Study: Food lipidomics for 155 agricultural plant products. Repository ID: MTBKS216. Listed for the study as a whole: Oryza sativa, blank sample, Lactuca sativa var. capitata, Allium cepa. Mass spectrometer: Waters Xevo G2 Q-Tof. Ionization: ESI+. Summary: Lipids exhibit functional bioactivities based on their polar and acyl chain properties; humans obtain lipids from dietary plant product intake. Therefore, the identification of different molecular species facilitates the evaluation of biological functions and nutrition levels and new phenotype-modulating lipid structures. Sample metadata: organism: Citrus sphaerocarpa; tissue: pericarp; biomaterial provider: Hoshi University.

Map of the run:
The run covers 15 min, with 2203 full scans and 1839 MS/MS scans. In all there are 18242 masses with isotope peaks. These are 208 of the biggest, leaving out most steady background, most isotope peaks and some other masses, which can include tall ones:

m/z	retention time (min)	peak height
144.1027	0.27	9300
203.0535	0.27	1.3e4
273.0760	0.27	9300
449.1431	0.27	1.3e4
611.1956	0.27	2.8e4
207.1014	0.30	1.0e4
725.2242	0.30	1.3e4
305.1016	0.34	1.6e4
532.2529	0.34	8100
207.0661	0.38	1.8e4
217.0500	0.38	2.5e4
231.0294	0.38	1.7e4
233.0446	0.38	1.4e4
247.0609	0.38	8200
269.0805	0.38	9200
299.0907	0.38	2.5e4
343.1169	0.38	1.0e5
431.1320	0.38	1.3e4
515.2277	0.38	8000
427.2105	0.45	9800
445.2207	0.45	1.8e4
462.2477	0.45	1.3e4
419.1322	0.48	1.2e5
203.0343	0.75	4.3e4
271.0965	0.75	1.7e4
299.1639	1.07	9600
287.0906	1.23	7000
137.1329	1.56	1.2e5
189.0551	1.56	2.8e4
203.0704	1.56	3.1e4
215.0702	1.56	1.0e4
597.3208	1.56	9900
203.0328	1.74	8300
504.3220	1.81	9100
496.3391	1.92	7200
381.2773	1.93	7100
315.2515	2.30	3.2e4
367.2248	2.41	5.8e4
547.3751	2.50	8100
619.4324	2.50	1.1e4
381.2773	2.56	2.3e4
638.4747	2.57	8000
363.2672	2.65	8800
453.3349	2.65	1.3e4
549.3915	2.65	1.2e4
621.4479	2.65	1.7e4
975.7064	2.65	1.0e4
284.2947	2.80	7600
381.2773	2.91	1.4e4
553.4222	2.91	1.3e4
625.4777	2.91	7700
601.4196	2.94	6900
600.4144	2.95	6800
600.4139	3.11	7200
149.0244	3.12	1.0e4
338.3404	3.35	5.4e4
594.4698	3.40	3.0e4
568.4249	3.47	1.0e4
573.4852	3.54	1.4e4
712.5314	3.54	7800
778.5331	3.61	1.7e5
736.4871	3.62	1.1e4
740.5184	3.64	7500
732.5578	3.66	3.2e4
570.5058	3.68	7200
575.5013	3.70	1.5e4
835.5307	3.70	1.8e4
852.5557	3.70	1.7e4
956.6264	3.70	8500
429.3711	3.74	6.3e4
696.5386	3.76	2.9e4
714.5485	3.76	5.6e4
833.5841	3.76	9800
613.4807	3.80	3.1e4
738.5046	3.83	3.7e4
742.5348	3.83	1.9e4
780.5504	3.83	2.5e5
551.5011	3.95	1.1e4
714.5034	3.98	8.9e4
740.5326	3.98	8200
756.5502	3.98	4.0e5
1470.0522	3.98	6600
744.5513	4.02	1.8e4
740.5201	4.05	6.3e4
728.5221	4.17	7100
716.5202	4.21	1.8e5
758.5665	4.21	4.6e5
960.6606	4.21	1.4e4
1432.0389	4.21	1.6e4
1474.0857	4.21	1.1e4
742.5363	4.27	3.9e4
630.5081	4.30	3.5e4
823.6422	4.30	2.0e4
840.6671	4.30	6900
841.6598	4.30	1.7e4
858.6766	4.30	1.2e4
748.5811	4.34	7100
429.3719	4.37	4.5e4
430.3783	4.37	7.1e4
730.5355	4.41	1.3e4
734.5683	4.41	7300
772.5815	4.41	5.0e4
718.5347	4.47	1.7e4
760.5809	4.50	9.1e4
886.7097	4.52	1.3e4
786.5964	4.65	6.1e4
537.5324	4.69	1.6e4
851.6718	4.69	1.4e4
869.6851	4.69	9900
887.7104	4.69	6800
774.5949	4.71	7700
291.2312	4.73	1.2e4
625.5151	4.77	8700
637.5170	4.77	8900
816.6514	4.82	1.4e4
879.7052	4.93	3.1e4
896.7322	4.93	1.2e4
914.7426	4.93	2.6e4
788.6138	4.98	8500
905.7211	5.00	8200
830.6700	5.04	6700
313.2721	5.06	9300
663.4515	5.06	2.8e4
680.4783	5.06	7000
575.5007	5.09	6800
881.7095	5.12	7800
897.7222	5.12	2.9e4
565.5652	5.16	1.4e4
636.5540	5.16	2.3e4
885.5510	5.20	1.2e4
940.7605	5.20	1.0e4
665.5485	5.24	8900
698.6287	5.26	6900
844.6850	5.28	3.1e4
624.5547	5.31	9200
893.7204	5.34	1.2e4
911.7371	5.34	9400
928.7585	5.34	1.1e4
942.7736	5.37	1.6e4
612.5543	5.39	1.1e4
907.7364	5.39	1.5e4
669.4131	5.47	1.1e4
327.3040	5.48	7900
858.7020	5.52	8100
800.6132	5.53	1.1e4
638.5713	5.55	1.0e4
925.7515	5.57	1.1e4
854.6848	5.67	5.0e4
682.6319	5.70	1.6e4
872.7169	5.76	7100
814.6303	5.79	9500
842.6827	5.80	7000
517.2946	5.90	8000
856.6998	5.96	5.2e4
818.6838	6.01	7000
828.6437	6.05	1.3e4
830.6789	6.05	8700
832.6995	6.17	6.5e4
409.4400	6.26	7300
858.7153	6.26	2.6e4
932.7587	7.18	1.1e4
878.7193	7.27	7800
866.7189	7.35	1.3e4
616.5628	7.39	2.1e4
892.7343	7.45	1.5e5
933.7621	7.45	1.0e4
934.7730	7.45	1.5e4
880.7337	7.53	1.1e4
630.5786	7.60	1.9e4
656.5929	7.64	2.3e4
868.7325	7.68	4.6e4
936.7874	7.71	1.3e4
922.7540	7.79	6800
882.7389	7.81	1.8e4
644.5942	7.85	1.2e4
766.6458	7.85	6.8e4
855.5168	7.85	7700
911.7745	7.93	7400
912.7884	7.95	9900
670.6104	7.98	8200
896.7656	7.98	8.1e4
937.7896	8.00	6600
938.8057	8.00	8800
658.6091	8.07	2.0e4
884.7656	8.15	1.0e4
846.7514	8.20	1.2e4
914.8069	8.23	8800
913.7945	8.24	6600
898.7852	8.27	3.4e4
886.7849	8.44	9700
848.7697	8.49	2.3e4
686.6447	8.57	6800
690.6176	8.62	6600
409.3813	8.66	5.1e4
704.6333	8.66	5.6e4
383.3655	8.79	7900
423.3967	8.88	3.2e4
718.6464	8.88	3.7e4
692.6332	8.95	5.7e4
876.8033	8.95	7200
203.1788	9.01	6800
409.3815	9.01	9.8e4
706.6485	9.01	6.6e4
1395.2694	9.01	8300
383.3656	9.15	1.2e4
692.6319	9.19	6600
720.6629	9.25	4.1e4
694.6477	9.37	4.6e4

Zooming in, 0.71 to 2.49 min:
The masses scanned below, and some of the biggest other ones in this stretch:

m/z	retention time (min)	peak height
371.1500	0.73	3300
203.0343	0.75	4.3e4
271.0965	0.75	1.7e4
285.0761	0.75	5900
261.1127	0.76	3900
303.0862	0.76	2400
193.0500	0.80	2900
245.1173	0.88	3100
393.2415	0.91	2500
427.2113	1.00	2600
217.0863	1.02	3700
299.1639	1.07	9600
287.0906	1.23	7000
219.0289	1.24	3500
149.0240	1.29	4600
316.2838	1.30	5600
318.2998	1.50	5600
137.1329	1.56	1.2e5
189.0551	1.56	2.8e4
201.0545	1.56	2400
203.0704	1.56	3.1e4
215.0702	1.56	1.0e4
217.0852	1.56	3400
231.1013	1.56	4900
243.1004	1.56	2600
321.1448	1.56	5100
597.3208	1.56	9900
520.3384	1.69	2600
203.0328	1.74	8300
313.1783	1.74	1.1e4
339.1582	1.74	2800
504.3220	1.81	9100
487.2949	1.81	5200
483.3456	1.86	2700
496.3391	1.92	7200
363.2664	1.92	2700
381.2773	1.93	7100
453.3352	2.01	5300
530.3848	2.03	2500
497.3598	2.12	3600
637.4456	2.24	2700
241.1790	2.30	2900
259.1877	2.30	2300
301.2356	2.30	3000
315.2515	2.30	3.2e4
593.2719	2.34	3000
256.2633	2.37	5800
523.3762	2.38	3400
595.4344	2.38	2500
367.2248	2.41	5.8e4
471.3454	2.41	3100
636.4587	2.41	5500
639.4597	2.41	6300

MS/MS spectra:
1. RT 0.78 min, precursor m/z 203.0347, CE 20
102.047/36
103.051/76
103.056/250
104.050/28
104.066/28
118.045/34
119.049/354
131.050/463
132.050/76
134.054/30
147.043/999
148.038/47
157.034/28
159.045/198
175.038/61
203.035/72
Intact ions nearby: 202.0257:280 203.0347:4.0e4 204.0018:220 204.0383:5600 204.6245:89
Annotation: Ion formula C11H7O4+; adduct and structure open. May be an in-source fragment. (p = 1.00).
Fragment ions: 203.035 precursor | 159.045 C10H7O2+ (CO2 lost) | 147.043 C9H7O2+ (C2O2 lost) | 131.050 C9H7O+ (C2O3 lost) | 119.049 C8H7O+ (C3O3 lost)

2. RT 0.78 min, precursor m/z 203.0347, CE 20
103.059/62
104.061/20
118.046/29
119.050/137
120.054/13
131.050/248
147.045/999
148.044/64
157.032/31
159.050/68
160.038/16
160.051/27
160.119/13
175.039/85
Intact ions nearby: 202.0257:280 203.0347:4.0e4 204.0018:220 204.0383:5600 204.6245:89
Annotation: Ion formula C11H7O4+; adduct and structure open. May be an in-source fragment. (p = 1.00).
Fragment ions: 175.039 C10H7O3+ (CO lost) | 147.045 C9H7O2+ (C2O2 lost) | 131.050 C9H7O+ (C2O3 lost) | 119.050 C8H7O+ (C3O3 lost)

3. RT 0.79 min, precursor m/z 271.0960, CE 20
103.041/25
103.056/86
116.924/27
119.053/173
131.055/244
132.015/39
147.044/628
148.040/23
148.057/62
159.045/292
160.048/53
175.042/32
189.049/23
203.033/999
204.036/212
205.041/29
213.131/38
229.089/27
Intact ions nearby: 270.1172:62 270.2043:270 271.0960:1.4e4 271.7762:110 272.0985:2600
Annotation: Ion formula C16H15O4+; adduct and structure open. (p = 1.00).
Fragment ions: 203.033 C11H7O4+ (C5H8 lost) | 147.044 C9H7O2+

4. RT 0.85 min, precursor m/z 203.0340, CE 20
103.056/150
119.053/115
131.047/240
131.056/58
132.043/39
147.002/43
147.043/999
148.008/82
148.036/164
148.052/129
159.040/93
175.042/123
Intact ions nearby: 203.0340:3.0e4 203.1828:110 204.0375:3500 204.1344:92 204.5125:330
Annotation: [M+H]+ of Bergaptol (C11H6O4); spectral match. c12cc3occc3c(O)c1ccc(=O)o2.
Fragment ions: 147.043 C9H7O2+ (C2O2 lost)

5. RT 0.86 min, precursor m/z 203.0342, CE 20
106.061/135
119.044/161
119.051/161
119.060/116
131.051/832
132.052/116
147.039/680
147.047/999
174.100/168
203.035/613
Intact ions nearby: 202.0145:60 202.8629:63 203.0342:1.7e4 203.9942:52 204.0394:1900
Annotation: Ion formula C11H7O4+; adduct and structure open. A better scan would help confirm this. Some main peaks are unassigned, so the spectrum may be mixed.

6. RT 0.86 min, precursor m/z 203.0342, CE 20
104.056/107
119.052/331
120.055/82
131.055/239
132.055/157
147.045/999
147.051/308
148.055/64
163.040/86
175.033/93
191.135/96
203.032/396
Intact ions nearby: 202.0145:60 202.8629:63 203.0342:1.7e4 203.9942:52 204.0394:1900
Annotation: Ion C11H7O4+, likely [M+H]+ of C11H6O4; structure open.

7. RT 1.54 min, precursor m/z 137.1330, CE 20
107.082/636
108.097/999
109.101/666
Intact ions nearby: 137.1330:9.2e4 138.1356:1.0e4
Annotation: Ion formula C10H17+; adduct and structure open. May be an in-source fragment.

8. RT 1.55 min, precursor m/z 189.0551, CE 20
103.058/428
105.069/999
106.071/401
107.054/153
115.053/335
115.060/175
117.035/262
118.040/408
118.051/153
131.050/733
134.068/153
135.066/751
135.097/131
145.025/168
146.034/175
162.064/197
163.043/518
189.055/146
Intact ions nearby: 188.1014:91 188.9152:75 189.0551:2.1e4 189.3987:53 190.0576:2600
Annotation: Ion formula probably C11H9O3+. The call may need more than this one scan. Some main peaks are unassigned, so the spectrum may be mixed.

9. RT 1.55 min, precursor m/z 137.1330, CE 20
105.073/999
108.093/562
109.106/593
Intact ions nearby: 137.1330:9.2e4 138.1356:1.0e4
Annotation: Ion formula probably C10H17+. May be an in-source fragment. Some main peaks are unassigned, so the spectrum may be mixed.

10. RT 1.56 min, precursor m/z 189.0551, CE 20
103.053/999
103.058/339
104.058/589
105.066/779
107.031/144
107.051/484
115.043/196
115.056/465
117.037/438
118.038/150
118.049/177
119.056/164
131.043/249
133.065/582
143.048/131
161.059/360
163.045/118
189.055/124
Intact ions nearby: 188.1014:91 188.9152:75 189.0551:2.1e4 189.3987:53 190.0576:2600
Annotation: Ion formula probably C11H9O3+. Some main peaks are unassigned, so the spectrum may be mixed.

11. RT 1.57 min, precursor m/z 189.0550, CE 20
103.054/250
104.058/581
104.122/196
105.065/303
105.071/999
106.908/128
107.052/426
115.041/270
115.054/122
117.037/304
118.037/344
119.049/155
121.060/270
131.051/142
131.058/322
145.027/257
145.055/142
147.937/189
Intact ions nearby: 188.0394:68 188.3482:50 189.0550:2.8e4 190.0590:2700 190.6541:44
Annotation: Ion formula probably C11H9O3+. The call may need more than this one scan. Some main peaks are unassigned, so the spectrum may be mixed.

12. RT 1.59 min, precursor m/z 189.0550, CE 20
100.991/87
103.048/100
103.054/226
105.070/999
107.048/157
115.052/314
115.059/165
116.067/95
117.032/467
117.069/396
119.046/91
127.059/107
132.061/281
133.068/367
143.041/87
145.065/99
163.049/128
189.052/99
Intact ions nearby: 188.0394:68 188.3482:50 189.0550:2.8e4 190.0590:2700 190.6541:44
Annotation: Ion formula probably C11H9O3+. (p = 0.55).
Chance of each structure for C11H8O3 [M+H]+: 4',5'-Dihydropsoralen, O=c1ccc2cc3c(cc2o1)OCC3, p=13% | 3-(furan-3-yl)-6-methylcyclohexa-3,5-diene-1,2-dione, CC1=CC=C(c2ccoc2)C(=O)C1=O, p=8% | 6-methyl-2-oxochromene-3-carbaldehyde, Cc1ccc2oc(=O)c(C=O)cc2c1, p=4% | not listed, p=75%
Fragment ions: 145.065 C10H9O+ (CO2 lost) | 117.069 C9H9+ (C2O3 lost) | 117.032 C8H5O+ (C3H4O2 lost) | 107.048 C7H7O+ (C4H2O2 lost) | 105.070 C8H9+ (C3O3 lost) | 103.054 C8H7+ (C3H2O3 lost)

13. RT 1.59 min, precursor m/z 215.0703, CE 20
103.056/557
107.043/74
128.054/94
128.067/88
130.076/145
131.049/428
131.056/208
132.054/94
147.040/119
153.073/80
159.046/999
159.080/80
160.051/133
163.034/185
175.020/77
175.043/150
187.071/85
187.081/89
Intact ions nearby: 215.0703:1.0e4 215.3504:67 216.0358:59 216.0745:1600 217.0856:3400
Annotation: Ion formula probably C13H11O3+. The call may need more than this one scan. Some main peaks are unassigned, so the spectrum may be mixed.

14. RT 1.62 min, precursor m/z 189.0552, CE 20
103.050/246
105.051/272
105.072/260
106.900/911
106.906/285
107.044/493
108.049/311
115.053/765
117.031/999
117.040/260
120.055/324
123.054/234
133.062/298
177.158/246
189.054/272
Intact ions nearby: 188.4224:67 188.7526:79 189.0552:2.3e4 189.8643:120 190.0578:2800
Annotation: Ion formula probably C11H9O3+. The call may need more than this one scan. Some main peaks are unassigned, so the spectrum may be mixed.

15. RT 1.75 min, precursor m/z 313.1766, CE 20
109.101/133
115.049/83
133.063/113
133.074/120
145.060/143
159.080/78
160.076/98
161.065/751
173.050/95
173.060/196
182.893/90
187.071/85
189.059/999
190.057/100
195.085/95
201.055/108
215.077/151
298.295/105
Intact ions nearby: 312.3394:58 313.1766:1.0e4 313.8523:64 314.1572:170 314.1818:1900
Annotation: Ion formula probably C18H26NaO3+. This ion alone may not settle the call. Some main peaks are unassigned, so the spectrum may be mixed.

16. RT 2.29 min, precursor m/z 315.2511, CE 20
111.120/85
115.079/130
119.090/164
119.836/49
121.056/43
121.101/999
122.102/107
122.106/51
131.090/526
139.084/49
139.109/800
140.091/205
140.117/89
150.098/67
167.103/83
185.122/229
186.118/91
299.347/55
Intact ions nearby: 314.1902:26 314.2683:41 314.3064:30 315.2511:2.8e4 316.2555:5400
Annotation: Ion C18H35O4+, likely [M+H]+ of C18H34O4; structure open. Some main peaks are unassigned, so the spectrum may be mixed.

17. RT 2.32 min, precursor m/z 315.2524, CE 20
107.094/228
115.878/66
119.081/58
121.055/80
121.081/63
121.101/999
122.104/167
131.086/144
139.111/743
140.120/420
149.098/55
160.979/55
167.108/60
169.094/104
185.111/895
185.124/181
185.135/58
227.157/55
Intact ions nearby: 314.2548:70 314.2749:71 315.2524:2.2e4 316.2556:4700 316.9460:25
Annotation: Ion formula C18H35O4+; adduct and structure open. A better scan would help confirm this.

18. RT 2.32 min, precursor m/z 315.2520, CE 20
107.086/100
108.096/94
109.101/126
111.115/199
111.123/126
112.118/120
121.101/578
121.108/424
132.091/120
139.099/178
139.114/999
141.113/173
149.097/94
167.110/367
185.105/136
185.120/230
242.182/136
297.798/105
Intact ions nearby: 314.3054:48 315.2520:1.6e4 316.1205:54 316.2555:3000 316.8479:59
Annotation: Ion formula C18H35O4+; adduct and structure open. Some main peaks are unassigned, so the spectrum may be mixed.

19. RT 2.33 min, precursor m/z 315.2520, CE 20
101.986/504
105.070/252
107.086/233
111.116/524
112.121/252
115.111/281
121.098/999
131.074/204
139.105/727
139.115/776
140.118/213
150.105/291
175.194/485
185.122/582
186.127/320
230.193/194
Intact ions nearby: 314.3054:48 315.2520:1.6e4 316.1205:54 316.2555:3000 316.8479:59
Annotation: Ion formula C18H35O4+; adduct and structure open. Some main peaks are unassigned, so the spectrum may be mixed.

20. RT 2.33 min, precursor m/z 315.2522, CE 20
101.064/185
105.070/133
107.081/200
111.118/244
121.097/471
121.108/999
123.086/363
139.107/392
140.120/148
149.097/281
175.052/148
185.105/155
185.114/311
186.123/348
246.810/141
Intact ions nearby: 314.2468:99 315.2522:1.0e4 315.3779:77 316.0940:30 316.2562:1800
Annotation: Ion formula C18H35O4+; adduct and structure open. A better scan would help confirm this. Some main peaks are unassigned, so the spectrum may be mixed.

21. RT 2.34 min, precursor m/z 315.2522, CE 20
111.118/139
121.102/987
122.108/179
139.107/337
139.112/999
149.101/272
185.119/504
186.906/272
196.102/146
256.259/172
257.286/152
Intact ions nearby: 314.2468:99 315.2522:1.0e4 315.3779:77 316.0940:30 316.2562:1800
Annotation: [M+H]+ of C18H34O4; a weak lead is Dibutyl sebacate, CCCCOC(=O)CCCCCCCCC(=O)OCCCC or something close to it.

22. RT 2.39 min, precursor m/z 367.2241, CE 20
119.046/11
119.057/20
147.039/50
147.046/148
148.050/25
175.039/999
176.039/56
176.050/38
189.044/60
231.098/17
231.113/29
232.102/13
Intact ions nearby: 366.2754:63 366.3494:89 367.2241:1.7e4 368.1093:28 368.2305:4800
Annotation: No confident formula. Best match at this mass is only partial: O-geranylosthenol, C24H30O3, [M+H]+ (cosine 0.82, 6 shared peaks).

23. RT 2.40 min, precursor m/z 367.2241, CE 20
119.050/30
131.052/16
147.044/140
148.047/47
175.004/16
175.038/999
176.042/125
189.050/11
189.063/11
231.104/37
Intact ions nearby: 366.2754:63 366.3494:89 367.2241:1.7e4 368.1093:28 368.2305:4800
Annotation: [M+H]+ of O-geranylosthenol (C24H30O3); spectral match. c1(OCC=C(C)CCC=C(C)C)ccc2ccc(=O)oc2c1CC=C(C)C.
Fragment ions: 175.038 C10H7O3+ | 147.044 C9H7O2+ | 119.050 C8H7O+

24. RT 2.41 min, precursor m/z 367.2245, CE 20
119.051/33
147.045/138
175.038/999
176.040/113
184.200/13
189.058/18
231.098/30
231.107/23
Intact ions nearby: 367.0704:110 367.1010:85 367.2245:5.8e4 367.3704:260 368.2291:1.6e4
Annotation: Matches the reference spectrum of O-geranylosthenol. Formula C24H30O3, ion [M+H]+, structure CC(C)=CCCC(C)=CCOc1ccc2ccc(=O)oc2c1CC=C(C)C.
Fragment ions: 175.038 C10H7O3+

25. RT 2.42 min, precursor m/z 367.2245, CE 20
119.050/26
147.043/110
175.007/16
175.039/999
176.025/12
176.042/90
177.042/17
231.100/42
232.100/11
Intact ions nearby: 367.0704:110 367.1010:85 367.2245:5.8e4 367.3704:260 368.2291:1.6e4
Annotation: [M+H]+, C24H30O3, CC(C)=CCCC(C)=CCOc1ccc2ccc(=O)oc2c1CC=C(C)C, O-geranylosthenol [level 2].
Fragment ions: 175.039 C10H7O3+ | 147.043 C9H7O2+ | 119.050 C8H7O+

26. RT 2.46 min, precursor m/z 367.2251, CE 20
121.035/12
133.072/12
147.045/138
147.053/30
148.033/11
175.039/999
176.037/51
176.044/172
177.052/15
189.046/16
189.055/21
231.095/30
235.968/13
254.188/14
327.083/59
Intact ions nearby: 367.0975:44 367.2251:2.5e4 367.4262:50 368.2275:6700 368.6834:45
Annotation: No confident formula. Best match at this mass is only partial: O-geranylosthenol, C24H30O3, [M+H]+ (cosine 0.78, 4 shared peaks).

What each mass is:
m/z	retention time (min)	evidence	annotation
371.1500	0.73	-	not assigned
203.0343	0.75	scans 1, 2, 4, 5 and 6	putatively Bergaptol, C11H6O4 [M+H]+
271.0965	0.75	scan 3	C16H15O4+
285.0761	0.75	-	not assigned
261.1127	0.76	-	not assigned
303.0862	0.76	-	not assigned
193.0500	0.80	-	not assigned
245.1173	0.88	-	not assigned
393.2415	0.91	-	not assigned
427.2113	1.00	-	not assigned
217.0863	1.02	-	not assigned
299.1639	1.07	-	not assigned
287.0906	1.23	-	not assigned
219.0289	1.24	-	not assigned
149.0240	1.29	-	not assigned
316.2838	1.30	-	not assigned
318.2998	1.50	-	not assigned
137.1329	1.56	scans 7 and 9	probably C10H17+
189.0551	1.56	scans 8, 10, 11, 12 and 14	tentatively C11H9O3+ (the spectrum may be mixed)
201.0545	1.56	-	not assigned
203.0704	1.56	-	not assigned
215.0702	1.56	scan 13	tentatively C13H11O3+ (the spectrum may be mixed)
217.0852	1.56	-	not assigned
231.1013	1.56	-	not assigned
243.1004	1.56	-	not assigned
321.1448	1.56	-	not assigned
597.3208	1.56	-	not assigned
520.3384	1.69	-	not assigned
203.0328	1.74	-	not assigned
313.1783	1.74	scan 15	tentatively C18H26NaO3+ (the spectrum may be mixed)
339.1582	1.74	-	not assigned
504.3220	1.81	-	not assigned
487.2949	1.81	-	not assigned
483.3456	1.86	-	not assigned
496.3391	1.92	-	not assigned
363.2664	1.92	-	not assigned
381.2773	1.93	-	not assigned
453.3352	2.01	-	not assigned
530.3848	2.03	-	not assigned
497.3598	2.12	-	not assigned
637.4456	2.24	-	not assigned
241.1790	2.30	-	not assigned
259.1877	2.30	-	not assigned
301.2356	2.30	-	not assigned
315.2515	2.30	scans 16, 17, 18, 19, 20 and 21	tentatively Dibutyl sebacate or an isomer, C18H34O4 [M+H]+, usually a lab contaminant
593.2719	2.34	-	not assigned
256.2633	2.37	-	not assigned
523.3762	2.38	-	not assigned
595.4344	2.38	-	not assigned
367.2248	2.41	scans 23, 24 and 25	putatively O-geranylosthenol, C24H30O3 [M+H]+
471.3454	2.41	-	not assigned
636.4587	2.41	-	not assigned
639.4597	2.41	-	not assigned